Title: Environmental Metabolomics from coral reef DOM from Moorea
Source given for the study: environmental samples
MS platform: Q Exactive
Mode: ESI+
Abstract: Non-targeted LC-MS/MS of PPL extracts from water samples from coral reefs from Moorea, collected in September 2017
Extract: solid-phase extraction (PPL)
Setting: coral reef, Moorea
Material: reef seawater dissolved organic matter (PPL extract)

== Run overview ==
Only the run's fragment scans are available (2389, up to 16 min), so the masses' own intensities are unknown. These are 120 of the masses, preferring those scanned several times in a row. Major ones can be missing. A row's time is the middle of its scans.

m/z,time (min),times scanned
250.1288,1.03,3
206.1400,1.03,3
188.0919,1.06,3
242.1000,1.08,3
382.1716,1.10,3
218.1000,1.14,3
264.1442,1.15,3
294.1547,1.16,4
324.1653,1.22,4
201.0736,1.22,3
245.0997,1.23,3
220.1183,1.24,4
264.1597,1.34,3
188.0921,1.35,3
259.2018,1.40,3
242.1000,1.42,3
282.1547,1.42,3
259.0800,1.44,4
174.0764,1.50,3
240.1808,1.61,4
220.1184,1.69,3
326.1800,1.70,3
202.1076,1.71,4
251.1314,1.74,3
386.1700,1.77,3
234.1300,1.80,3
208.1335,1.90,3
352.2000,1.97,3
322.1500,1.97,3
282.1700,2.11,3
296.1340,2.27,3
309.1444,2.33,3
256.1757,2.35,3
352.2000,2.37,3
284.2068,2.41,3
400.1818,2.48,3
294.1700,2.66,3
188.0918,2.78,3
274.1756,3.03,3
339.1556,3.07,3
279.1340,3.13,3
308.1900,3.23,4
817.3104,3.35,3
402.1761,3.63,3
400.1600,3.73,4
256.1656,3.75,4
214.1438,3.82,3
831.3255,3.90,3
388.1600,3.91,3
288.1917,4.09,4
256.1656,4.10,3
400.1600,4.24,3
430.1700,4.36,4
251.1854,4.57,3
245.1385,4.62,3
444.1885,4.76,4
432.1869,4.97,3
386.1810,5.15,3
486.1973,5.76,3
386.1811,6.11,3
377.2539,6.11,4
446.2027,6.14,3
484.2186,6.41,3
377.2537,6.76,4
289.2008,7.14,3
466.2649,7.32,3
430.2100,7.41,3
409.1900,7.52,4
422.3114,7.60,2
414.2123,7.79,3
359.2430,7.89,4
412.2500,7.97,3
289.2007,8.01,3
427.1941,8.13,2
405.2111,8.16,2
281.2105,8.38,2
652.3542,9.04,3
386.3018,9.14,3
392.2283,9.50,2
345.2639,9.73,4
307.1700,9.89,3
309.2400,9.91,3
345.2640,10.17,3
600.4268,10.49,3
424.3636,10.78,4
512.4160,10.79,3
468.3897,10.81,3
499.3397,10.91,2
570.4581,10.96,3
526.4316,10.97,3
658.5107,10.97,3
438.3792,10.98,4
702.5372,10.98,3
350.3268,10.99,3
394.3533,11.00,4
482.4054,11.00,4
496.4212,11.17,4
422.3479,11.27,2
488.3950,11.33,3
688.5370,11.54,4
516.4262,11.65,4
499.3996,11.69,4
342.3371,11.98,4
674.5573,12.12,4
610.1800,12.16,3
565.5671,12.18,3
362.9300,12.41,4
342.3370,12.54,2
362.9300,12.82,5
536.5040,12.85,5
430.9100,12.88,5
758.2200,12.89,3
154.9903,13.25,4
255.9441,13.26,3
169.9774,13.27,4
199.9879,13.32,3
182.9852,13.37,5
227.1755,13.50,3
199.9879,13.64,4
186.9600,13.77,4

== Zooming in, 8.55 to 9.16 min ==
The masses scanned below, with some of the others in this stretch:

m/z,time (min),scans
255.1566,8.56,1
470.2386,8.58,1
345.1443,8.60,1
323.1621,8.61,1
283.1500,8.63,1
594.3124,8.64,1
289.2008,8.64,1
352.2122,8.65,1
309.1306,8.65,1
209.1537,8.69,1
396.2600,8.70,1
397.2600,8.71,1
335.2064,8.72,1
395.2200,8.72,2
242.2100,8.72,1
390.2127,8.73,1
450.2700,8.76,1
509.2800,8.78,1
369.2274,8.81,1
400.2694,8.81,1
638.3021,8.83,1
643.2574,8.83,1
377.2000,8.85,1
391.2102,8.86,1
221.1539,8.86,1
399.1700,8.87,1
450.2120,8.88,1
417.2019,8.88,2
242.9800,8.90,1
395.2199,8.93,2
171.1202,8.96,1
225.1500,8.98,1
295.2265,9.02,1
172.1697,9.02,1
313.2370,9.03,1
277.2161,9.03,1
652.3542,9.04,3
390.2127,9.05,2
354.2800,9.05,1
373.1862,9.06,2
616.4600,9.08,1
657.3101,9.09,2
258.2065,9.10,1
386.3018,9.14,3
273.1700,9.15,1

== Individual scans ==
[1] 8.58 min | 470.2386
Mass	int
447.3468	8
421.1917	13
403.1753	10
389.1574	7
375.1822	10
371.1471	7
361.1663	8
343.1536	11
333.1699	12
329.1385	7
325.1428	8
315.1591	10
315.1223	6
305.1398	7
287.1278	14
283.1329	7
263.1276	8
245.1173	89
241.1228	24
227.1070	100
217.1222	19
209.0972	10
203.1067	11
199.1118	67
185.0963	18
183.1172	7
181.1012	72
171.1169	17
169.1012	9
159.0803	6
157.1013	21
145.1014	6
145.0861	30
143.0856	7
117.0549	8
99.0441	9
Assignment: Ion formula C23H36NO9+; adduct and structure open. (p = 1.00).
Peaks: 403.1753 C22H27O7+ | 343.1536 C20H23O5+ | 333.1699 C19H25O5+ | 325.1428 C20H21O4+ | 263.1276 C15H19O4+ | 245.1173 C15H17O3+ | 241.1228 C16H17O2+ | 227.1070 C15H15O2+ | 217.1222 C14H17O2+ | 209.0972 C15H13O+ | 203.1067 C13H15O2+ | 199.1118 C14H15O+ | 185.0963 C13H13O+ | 183.1172 C14H15+ | 181.1012 C14H13+ | 171.1169 C13H15+ | 169.1012 C13H13+ | 159.0803 C11H11O+ | 157.1013 C12H13+ | 145.1014 C11H13+ | 145.0861 C7H13O3+ | 143.0856 C11H11+ | 117.0549 C5H9O3+ | 99.0441 C5H7O2+

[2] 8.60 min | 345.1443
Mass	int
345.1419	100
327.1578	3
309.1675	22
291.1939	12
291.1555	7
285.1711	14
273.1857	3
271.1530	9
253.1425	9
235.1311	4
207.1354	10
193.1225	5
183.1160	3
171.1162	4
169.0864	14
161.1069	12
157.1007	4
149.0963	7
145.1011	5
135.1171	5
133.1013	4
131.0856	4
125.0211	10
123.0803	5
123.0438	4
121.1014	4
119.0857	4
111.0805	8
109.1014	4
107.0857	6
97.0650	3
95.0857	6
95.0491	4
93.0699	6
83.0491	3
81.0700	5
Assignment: Mass differences fit HCl to 309.1675. By mass alone: 169.0864 C9H13O3+, 161.1069 C10H13N2+, 149.0963 C10H13O+, 145.1011 C11H13+, 135.1171 C10H15+, 133.1013 C10H13+, 131.0856 C10H11+, 123.0803 C8H11O+, 123.0438 C7H7O2+, 121.1014 C9H13+, 119.0857 C9H11+, 111.0805 C7H11O+, 109.1014 C8H13+, 107.0857 C8H11+, 97.0650 C6H9O+, 95.0857 C7H11+, 95.0491 C6H7O+, 93.0699 C7H9+, 83.0491 C5H7O+, 81.0700 C6H9+.

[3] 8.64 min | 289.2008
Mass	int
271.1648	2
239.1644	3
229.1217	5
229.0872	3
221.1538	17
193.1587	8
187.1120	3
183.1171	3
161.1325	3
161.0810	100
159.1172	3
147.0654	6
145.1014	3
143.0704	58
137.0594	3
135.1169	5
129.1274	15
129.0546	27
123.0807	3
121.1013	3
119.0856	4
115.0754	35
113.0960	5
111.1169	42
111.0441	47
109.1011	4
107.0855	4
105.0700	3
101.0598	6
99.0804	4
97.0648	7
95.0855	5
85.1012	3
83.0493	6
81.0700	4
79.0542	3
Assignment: C15H29O5+; most likely C15H28O5 as [M+H]+. No structure assigned. (p = 0.97).
Peaks: 221.1538 C14H21O2+ | 193.1587 C13H21O+ | 161.0810 C7H13O4+ | 147.0654 C6H11O4+ | 143.0704 C7H11O3+ | 135.1169 C10H15+ | 129.1274 C8H17O+ | 129.0546 C6H9O3+ | 119.0856 C9H11+ | 115.0754 C6H11O2+ | 113.0960 C7H13O+ | 111.1169 C8H15+ | 111.0441 C6H7O2+ | 109.1011 C8H13+ | 107.0855 C8H11+ | 101.0598 C5H9O2+ | 97.0648 C6H9O+ | 95.0855 C7H11+ | 83.0493 C5H7O+ | 81.0700 C6H9+
Ranked candidates for C15H28O5 [M+H]+: O=C(O)CCCCCC(=O)OCCCCCCCCO (in silico): 9% | COC(=O)CCCCC(=O)OCCCCCCCCO (in silico): 6% | other: 85%

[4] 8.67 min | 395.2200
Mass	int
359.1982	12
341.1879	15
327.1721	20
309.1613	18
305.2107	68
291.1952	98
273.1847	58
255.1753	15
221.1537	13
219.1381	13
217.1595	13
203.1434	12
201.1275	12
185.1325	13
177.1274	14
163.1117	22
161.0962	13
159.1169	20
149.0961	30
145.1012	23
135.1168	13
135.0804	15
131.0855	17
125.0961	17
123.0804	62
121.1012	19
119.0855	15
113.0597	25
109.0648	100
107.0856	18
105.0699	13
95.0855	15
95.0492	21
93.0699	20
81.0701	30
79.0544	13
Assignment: Mass differences fit 2 H2O to 359.1982, 3 H2O to 341.1879. By mass alone: 163.1117 C11H15O+, 159.1169 C12H15+, 149.0961 C10H13O+, 145.1012 C11H13+, 135.1168 C10H15+, 135.0804 C9H11O+, 131.0855 C10H11+, 125.0961 C8H13O+, 123.0804 C8H11O+, 121.1012 C9H13+, 119.0855 C9H11+, 113.0597 C6H9O2+, 109.0648 C7H9O+, 107.0856 C8H11+, 105.0699 C8H9+, 95.0855 C7H11+, 95.0492 C6H7O+, 93.0699 C7H9+, 81.0701 C6H9+, 79.0544 C6H7+.

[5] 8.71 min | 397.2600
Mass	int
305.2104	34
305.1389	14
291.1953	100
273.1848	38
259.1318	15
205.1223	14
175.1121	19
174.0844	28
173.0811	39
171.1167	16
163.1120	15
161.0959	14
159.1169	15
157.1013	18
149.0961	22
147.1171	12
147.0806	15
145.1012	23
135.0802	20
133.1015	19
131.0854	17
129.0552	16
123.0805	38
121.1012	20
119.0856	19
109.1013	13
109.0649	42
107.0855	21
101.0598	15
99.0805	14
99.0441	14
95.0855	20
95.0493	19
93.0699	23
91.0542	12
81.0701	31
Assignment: By mass alone: 173.0811 C8H13O4+, 171.1167 C13H15+, 163.1120 C11H15O+, 161.0959 C11H13O+, 159.1169 C12H15+, 157.1013 C12H13+, 149.0961 C10H13O+, 147.1171 C11H15+, 145.1012 C11H13+, 135.0802 C9H11O+, 133.1015 C10H13+, 131.0854 C10H11+, 129.0552 C6H9O3+, 123.0805 C8H11O+, 121.1012 C9H13+, 119.0856 C9H11+, 109.1013 C8H13+, 109.0649 C7H9O+, 107.0855 C8H11+, 101.0598 C5H9O2+, 99.0805 C6H11O+, 99.0441 C5H7O2+, 95.0855 C7H11+, 95.0493 C6H7O+, 93.0699 C7H9+, 91.0542 C7H7+, 81.0701 C6H9+. Formula candidates: C22H37O6+ 0.16.

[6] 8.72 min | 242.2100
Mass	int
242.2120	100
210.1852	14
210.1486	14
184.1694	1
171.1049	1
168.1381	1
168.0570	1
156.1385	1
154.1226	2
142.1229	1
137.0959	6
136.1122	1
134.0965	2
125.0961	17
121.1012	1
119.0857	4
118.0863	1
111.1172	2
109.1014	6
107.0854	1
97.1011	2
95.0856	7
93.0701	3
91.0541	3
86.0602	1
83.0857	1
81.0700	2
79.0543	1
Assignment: By mass alone: 154.1226 C9H16NO+, 125.0961 C8H13O+, 111.1172 C8H15+, 109.1014 C8H13+, 97.1011 C7H13+, 95.0856 C7H11+, 86.0602 C4H8NO+, 81.0700 C6H9+.

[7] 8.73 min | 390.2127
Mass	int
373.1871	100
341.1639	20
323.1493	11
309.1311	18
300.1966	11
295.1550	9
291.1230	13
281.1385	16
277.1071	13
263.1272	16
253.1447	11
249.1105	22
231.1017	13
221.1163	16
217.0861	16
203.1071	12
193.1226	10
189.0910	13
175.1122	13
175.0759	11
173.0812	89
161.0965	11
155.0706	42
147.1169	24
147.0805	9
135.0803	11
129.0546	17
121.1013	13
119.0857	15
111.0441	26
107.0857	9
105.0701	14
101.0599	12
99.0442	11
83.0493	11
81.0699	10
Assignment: C18H32NO8+; most likely C18H28O8 as [M+NH4]+. No structure assigned. (p = 0.94).
Peaks: 373.1871 C18H29O8+ loss of NH3 | 323.1493 C17H23O6+ | 295.1550 C16H23O5+ | 291.1230 C16H19O5+ | 281.1385 C15H21O5+ | 277.1071 C15H17O5+ | 263.1272 C15H19O4+ | 203.1071 C13H15O2+ | 193.1226 C12H17O2+ | 189.0910 C12H13O2+ | 175.1122 C12H15O+ | 175.0759 C11H11O2+ | 173.0812 C8H13O4+ | 161.0965 C11H13O+ | 155.0706 C8H11O3+ | 147.1169 C11H15+ | 147.0805 C10H11O+ | 135.0803 C9H11O+ | 129.0546 C6H9O3+ | 121.1013 C9H13+ | 119.0857 C9H11+ | 111.0441 C6H7O2+ | 107.0857 C8H11+ | 105.0701 C8H9+ | 101.0599 C5H9O2+ | 99.0442 C5H7O2+ | 83.0493 C5H7O+ | 81.0699 C6H9+

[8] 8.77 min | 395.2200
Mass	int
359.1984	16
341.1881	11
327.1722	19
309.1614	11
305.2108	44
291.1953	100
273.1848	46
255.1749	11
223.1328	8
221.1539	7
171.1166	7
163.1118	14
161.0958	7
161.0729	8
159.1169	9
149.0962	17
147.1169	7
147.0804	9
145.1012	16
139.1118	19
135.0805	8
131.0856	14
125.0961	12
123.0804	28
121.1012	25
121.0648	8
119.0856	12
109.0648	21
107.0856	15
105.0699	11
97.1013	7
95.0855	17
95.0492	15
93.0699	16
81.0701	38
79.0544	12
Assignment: Mass differences fit 2 H2O to 359.1984, 3 H2O to 341.1881. By mass alone: 171.1166 C13H15+, 163.1118 C11H15O+, 161.0958 C11H13O+, 159.1169 C12H15+, 149.0962 C10H13O+, 147.1169 C11H15+, 145.1012 C11H13+, 139.1118 C9H15O+, 135.0805 C9H11O+, 131.0856 C10H11+, 125.0961 C8H13O+, 123.0804 C8H11O+, 121.1012 C9H13+, 121.0648 C8H9O+, 119.0856 C9H11+, 109.0648 C7H9O+, 107.0856 C8H11+, 105.0699 C8H9+, 97.1013 C7H13+, 95.0855 C7H11+, 95.0492 C6H7O+, 93.0699 C7H9+, 81.0701 C6H9+, 79.0544 C6H7+.

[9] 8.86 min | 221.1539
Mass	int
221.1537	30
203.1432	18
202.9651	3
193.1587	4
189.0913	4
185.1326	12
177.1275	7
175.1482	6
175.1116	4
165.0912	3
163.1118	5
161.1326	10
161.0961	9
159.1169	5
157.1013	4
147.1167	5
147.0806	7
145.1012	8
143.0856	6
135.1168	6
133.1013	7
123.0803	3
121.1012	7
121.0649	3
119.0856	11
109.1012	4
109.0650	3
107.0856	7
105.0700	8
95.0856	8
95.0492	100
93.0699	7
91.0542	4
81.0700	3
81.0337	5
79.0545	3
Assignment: Ion formula C14H21O2+; adduct and structure open. (p = 1.00).
Peaks: 221.1537 precursor | 203.1432 C14H19O+ loss of H2O | 185.1326 C14H17+ loss of 2 H2O | 177.1275 C12H17O+ loss of C2H4O | 175.1482 C13H19+ loss of CH2O2 | 163.1118 C11H15O+ loss of C3H6O | 161.1326 C12H17+ loss of C2H4O2 | 161.0961 C11H13O+ loss of C3H8O | 159.1169 C12H15+ loss of C2H6O2 | 157.1013 C12H13+ | 147.1167 C11H15+ loss of C3H6O2 | 147.0806 C10H11O+ loss of C4H10O | 145.1012 C11H13+ loss of C3H8O2 | 143.0856 C11H11+ | 135.1168 C10H15+ loss of C4H6O2 | 133.1013 C10H13+ loss of C4H8O2 | 121.1012 C9H13+ | 119.0856 C9H11+ | 107.0856 C8H11+ | 105.0700 C8H9+ | 95.0856 C7H11+ | 95.0492 C6H7O+ | 93.0699 C7H9+ | 81.0337 C5H5O+

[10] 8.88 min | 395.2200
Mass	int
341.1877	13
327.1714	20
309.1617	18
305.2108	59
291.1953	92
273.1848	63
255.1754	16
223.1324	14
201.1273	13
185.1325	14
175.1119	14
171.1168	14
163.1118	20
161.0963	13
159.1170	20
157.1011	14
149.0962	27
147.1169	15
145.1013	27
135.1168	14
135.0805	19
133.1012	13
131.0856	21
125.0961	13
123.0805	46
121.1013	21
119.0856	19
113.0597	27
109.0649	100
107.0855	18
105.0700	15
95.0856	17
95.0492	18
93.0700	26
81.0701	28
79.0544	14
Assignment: Ion formula probably C23H32NaO4+. This ion alone may not settle the call. (p = 0.63).
Peaks: 305.2108 C19H29O3+ loss of C4H3NaO | 291.1953 C18H27O3+ | 273.1848 C18H25O2+ | 255.1754 C18H23O+ | 223.1324 C13H19O3+ | 201.1273 C14H17O+ | 185.1325 C14H17+ | 175.1119 C12H15O+ | 171.1168 C13H15+ | 163.1118 C11H15O+ | 161.0963 C11H13O+ | 159.1170 C12H15+ | 157.1011 C12H13+ | 149.0962 C10H13O+ | 147.1169 C11H15+ | 145.1013 C11H13+ | 135.1168 C10H15+ | 135.0805 C9H11O+ | 133.1012 C10H13+ | 131.0856 C10H11+ | 125.0961 C8H13O+ | 123.0805 C8H11O+ | 121.1013 C9H13+ | 119.0856 C9H11+ | 113.0597 C6H9O2+ | 109.0649 C7H9O+ | 107.0855 C8H11+ | 105.0700 C8H9+ | 95.0856 C7H11+ | 95.0492 C6H7O+ | 93.0700 C7H9+ | 81.0701 C6H9+ | 79.0544 C6H7+

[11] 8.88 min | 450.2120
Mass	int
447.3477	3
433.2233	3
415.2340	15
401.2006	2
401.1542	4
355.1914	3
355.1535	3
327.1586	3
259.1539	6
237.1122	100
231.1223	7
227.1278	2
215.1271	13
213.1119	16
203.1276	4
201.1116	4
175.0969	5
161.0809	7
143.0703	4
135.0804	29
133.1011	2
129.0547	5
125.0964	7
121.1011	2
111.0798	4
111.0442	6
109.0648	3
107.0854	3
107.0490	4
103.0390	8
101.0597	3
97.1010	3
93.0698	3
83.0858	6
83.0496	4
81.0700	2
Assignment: C23H32NO8+; most likely C23H28O8 as [M+NH4]+. No structure assigned. (p = 0.97).
Peaks: 259.1539 C13H23O5+ | 237.1122 C13H17O4+ | 231.1223 C11H19O5+ | 215.1271 C11H19O4+ | 213.1119 C11H17O4+ | 203.1276 C10H19O4+ | 175.0969 C8H15O4+ | 161.0809 C7H13O4+ | 135.0804 C9H11O+ | 129.0547 C6H9O3+ | 125.0964 C8H13O+ | 111.0442 C6H7O2+ | 107.0490 C7H7O+ | 103.0390 C4H7O3+ | 83.0858 C6H11+ | 83.0496 C5H7O+

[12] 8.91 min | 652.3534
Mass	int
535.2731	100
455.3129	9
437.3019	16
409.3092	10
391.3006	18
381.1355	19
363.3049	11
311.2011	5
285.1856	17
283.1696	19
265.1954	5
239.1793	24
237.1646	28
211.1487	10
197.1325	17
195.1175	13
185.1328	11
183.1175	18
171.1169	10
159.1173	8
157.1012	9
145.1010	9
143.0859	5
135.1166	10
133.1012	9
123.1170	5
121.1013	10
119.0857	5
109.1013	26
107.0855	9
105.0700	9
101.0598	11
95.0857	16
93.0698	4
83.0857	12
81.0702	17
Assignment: C30H54NO14+; most likely C30H50O14 as [M+NH4]+. No structure assigned. This scan alone may not settle the call. (p = 0.80).
Peaks: 409.3092 C28H41O2+ | 391.3006 C28H39O+ | 363.3049 C27H39+ | 311.2011 C21H27O2+ | 285.1856 C19H25O2+ | 283.1696 C19H23O2+ | 265.1954 C20H25+ | 239.1793 C18H23+ | 237.1646 C18H21+ | 211.1487 C16H19+ | 197.1325 C15H17+ | 195.1175 C15H15+ | 185.1328 C14H17+ | 183.1175 C14H15+ | 171.1169 C13H15+ | 159.1173 C12H15+ | 157.1012 C12H13+ | 145.1010 C11H13+ | 143.0859 C11H11+ | 135.1166 C10H15+ | 133.1012 C10H13+ | 123.1170 C9H15+ | 121.1013 C9H13+ | 119.0857 C9H11+ | 109.1013 C8H13+ | 107.0855 C8H11+ | 105.0700 C8H9+ | 101.0598 C5H9O2+ | 95.0857 C7H11+ | 93.0698 C7H9+ | 83.0857 C6H11+ | 81.0702 C6H9+

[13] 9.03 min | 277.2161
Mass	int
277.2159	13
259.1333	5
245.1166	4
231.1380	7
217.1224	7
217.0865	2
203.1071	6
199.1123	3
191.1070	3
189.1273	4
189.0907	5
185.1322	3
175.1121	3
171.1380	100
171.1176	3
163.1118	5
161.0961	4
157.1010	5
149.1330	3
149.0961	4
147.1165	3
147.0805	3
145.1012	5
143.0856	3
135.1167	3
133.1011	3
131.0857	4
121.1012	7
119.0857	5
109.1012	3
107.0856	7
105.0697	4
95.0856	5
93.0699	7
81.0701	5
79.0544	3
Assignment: Ion formula C18H29O2+; adduct and structure open. (p = 1.00).
Peaks: 277.2159 precursor | 171.1380 C10H19O2+ | 163.1118 C11H15O+ | 145.1012 C11H13+ | 121.1012 C9H13+ | 119.0857 C9H11+ | 107.0856 C8H11+ | 105.0697 C8H9+ | 95.0856 C7H11+ | 93.0699 C7H9+ | 81.0701 C6H9+

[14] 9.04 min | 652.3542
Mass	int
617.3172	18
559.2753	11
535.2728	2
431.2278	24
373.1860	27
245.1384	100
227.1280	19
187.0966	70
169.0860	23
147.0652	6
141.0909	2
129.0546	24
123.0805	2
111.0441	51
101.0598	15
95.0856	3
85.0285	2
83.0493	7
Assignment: C30H54NO14+; most likely C30H50O14 as [M+NH4]+. No structure assigned. (p = 0.92).
Peaks: 617.3172 C30H49O13+ loss of H2O + NH3 | 559.2753 C27H43O12+ | 431.2278 C21H35O9+ | 373.1860 C18H29O8+ | 245.1384 C12H21O5+ | 227.1280 C12H19O4+ | 187.0966 C9H15O4+ | 169.0860 C9H13O3+ | 147.0652 C6H11O4+ | 129.0546 C6H9O3+ | 111.0441 C6H7O2+ | 101.0598 C5H9O2+ | 83.0493 C5H7O+

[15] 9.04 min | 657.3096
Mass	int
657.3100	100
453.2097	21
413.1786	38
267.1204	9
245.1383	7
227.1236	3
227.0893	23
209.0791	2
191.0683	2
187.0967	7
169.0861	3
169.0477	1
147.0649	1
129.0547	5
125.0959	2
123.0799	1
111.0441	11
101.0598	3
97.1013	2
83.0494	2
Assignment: Appears at about the same time as scan 12, and the two masses fit one molecule, C30H50O14, as [M+NH4]+ there and [M+Na]+ here. So this ion is probably C30H50NaO14+.
Peaks: 657.3100 precursor | 453.2097 C21H34NaO9+ | 413.1786 C18H30NaO9+ | 267.1204 C12H20NaO5+ | 245.1383 C12H21O5+ | 227.0893 C9H16NaO5+ | 209.0791 C9H14NaO4+ | 191.0683 C9H12NaO3+ | 187.0967 C9H15O4+ | 169.0861 C9H13O3+ | 129.0547 C6H9O3+ | 125.0959 C8H13O+ | 111.0441 C6H7O2+ | 101.0598 C5H9O2+ | 97.1013 C7H13+ | 83.0494 C5H7O+

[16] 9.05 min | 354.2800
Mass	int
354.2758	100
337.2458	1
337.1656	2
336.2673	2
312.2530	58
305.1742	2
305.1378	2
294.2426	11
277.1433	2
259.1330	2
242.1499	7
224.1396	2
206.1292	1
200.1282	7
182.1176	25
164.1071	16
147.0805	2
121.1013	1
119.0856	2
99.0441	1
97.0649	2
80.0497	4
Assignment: By mass alone: 164.1071 C10H14NO+, 80.0497 C5H6N+.

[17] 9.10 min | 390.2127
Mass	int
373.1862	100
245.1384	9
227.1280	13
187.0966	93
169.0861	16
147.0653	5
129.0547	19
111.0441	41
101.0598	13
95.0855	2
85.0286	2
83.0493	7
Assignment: Ion formula C18H32NO8+; adduct and structure open. (p = 1.00).
Peaks: 373.1862 C18H29O8+ loss of NH3 | 245.1384 C12H21O5+ | 227.1280 C12H19O4+ | 187.0966 C9H15O4+ | 169.0861 C9H13O3+ | 147.0653 C6H11O4+ | 129.0547 C6H9O3+ | 111.0441 C6H7O2+ | 101.0598 C5H9O2+ | 83.0493 C5H7O+

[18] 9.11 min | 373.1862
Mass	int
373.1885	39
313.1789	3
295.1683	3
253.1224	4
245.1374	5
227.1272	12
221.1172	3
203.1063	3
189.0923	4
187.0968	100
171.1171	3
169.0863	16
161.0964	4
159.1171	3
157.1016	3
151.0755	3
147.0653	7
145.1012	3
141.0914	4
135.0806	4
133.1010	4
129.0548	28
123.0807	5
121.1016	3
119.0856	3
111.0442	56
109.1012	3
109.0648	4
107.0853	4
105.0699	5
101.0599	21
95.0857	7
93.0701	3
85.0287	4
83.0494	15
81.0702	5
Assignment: Ion formula C18H29O8+; adduct and structure open. (p = 0.96).
Peaks: 373.1885 precursor | 253.1224 C17H17O2+ | 227.1272 C12H19O4+ | 187.0968 C9H15O4+ | 169.0863 C9H13O3+ | 147.0653 C6H11O4+ | 141.0914 C8H13O2+ | 129.0548 C6H9O3+ | 123.0807 C8H11O+ | 111.0442 C6H7O2+ | 107.0853 C8H11+ | 105.0699 C8H9+ | 101.0599 C5H9O2+ | 95.0857 C7H11+ | 83.0494 C5H7O+ | 81.0702 C6H9+

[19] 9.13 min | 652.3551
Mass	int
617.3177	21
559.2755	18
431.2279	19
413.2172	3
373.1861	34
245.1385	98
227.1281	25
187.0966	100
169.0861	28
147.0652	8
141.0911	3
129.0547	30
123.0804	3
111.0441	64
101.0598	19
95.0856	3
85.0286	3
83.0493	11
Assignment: C30H54NO14+; most likely C30H50O14 as [M+NH4]+. No structure assigned. (p = 0.92).
Peaks: 617.3177 C30H49O13+ loss of H2O + NH3 | 559.2755 C27H43O12+ | 431.2279 C21H35O9+ | 373.1861 C18H29O8+ | 245.1385 C12H21O5+ | 227.1281 C12H19O4+ | 187.0966 C9H15O4+ | 169.0861 C9H13O3+ | 147.0652 C6H11O4+ | 129.0547 C6H9O3+ | 111.0441 C6H7O2+ | 101.0598 C5H9O2+ | 83.0493 C5H7O+

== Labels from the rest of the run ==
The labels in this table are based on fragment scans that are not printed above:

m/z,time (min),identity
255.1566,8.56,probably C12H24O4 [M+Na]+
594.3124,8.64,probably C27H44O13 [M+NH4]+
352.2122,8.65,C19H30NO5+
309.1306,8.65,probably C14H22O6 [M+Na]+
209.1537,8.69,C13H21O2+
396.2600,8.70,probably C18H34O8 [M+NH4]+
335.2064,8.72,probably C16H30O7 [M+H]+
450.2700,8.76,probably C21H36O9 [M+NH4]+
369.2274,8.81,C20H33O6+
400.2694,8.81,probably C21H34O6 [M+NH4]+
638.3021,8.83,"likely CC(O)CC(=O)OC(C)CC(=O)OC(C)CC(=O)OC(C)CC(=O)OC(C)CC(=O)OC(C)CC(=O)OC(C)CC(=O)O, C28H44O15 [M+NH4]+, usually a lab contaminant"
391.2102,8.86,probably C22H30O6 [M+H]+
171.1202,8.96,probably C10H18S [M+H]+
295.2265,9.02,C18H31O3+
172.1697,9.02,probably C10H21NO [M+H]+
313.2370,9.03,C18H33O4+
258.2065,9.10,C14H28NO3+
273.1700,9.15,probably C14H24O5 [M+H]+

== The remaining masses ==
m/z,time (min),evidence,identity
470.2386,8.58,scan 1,C23H36NO9+
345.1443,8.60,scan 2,unknown
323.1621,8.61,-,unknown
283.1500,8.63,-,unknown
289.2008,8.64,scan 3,probably C15H28O5 [M+H]+
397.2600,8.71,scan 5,unknown
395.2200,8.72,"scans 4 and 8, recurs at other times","unknown (perhaps background, or a peak's tail)"
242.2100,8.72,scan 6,unknown
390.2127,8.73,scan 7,probably C18H28O8 [M+NH4]+
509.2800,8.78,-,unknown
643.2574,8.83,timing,"probably [M+Na]+ of the molecule that gives 638.3021 (C28H44O15), usually a lab contaminant"
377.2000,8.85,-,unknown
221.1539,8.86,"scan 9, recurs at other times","C14H21O2+ (perhaps background, or a peak's tail)"
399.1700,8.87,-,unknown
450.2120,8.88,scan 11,probably C23H28O8 [M+NH4]+
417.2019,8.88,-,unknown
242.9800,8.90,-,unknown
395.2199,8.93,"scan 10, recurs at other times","tentatively C23H32NaO4+ (perhaps background, or a peak's tail)"
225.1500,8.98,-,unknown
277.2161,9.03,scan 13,C18H29O2+
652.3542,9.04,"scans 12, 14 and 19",probably C30H50O14 [M+NH4]+
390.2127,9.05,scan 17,C18H32NO8+
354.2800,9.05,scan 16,unknown
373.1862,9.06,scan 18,C18H29O8+
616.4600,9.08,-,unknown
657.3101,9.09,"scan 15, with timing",probably [M+Na]+ of the molecule that gives 652.3542 (C30H50O14)
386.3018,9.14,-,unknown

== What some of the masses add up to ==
- At 8.83 min, 2 masses probably come from one molecule, likely CC(O)CC(=O)OC(C)CC(=O)OC(C)CC(=O)OC(C)CC(=O)OC(C)CC(=O)OC(C)CC(=O)OC(C)CC(=O)O (C28H44O15), usually a lab contaminant: 638.3021 [M+NH4]+ and 643.2574 [M+Na]+.
- At 9.04 min, 2 masses probably come from one molecule, C30H50O14: 652.3542 [M+NH4]+ and 657.3101 [M+Na]+.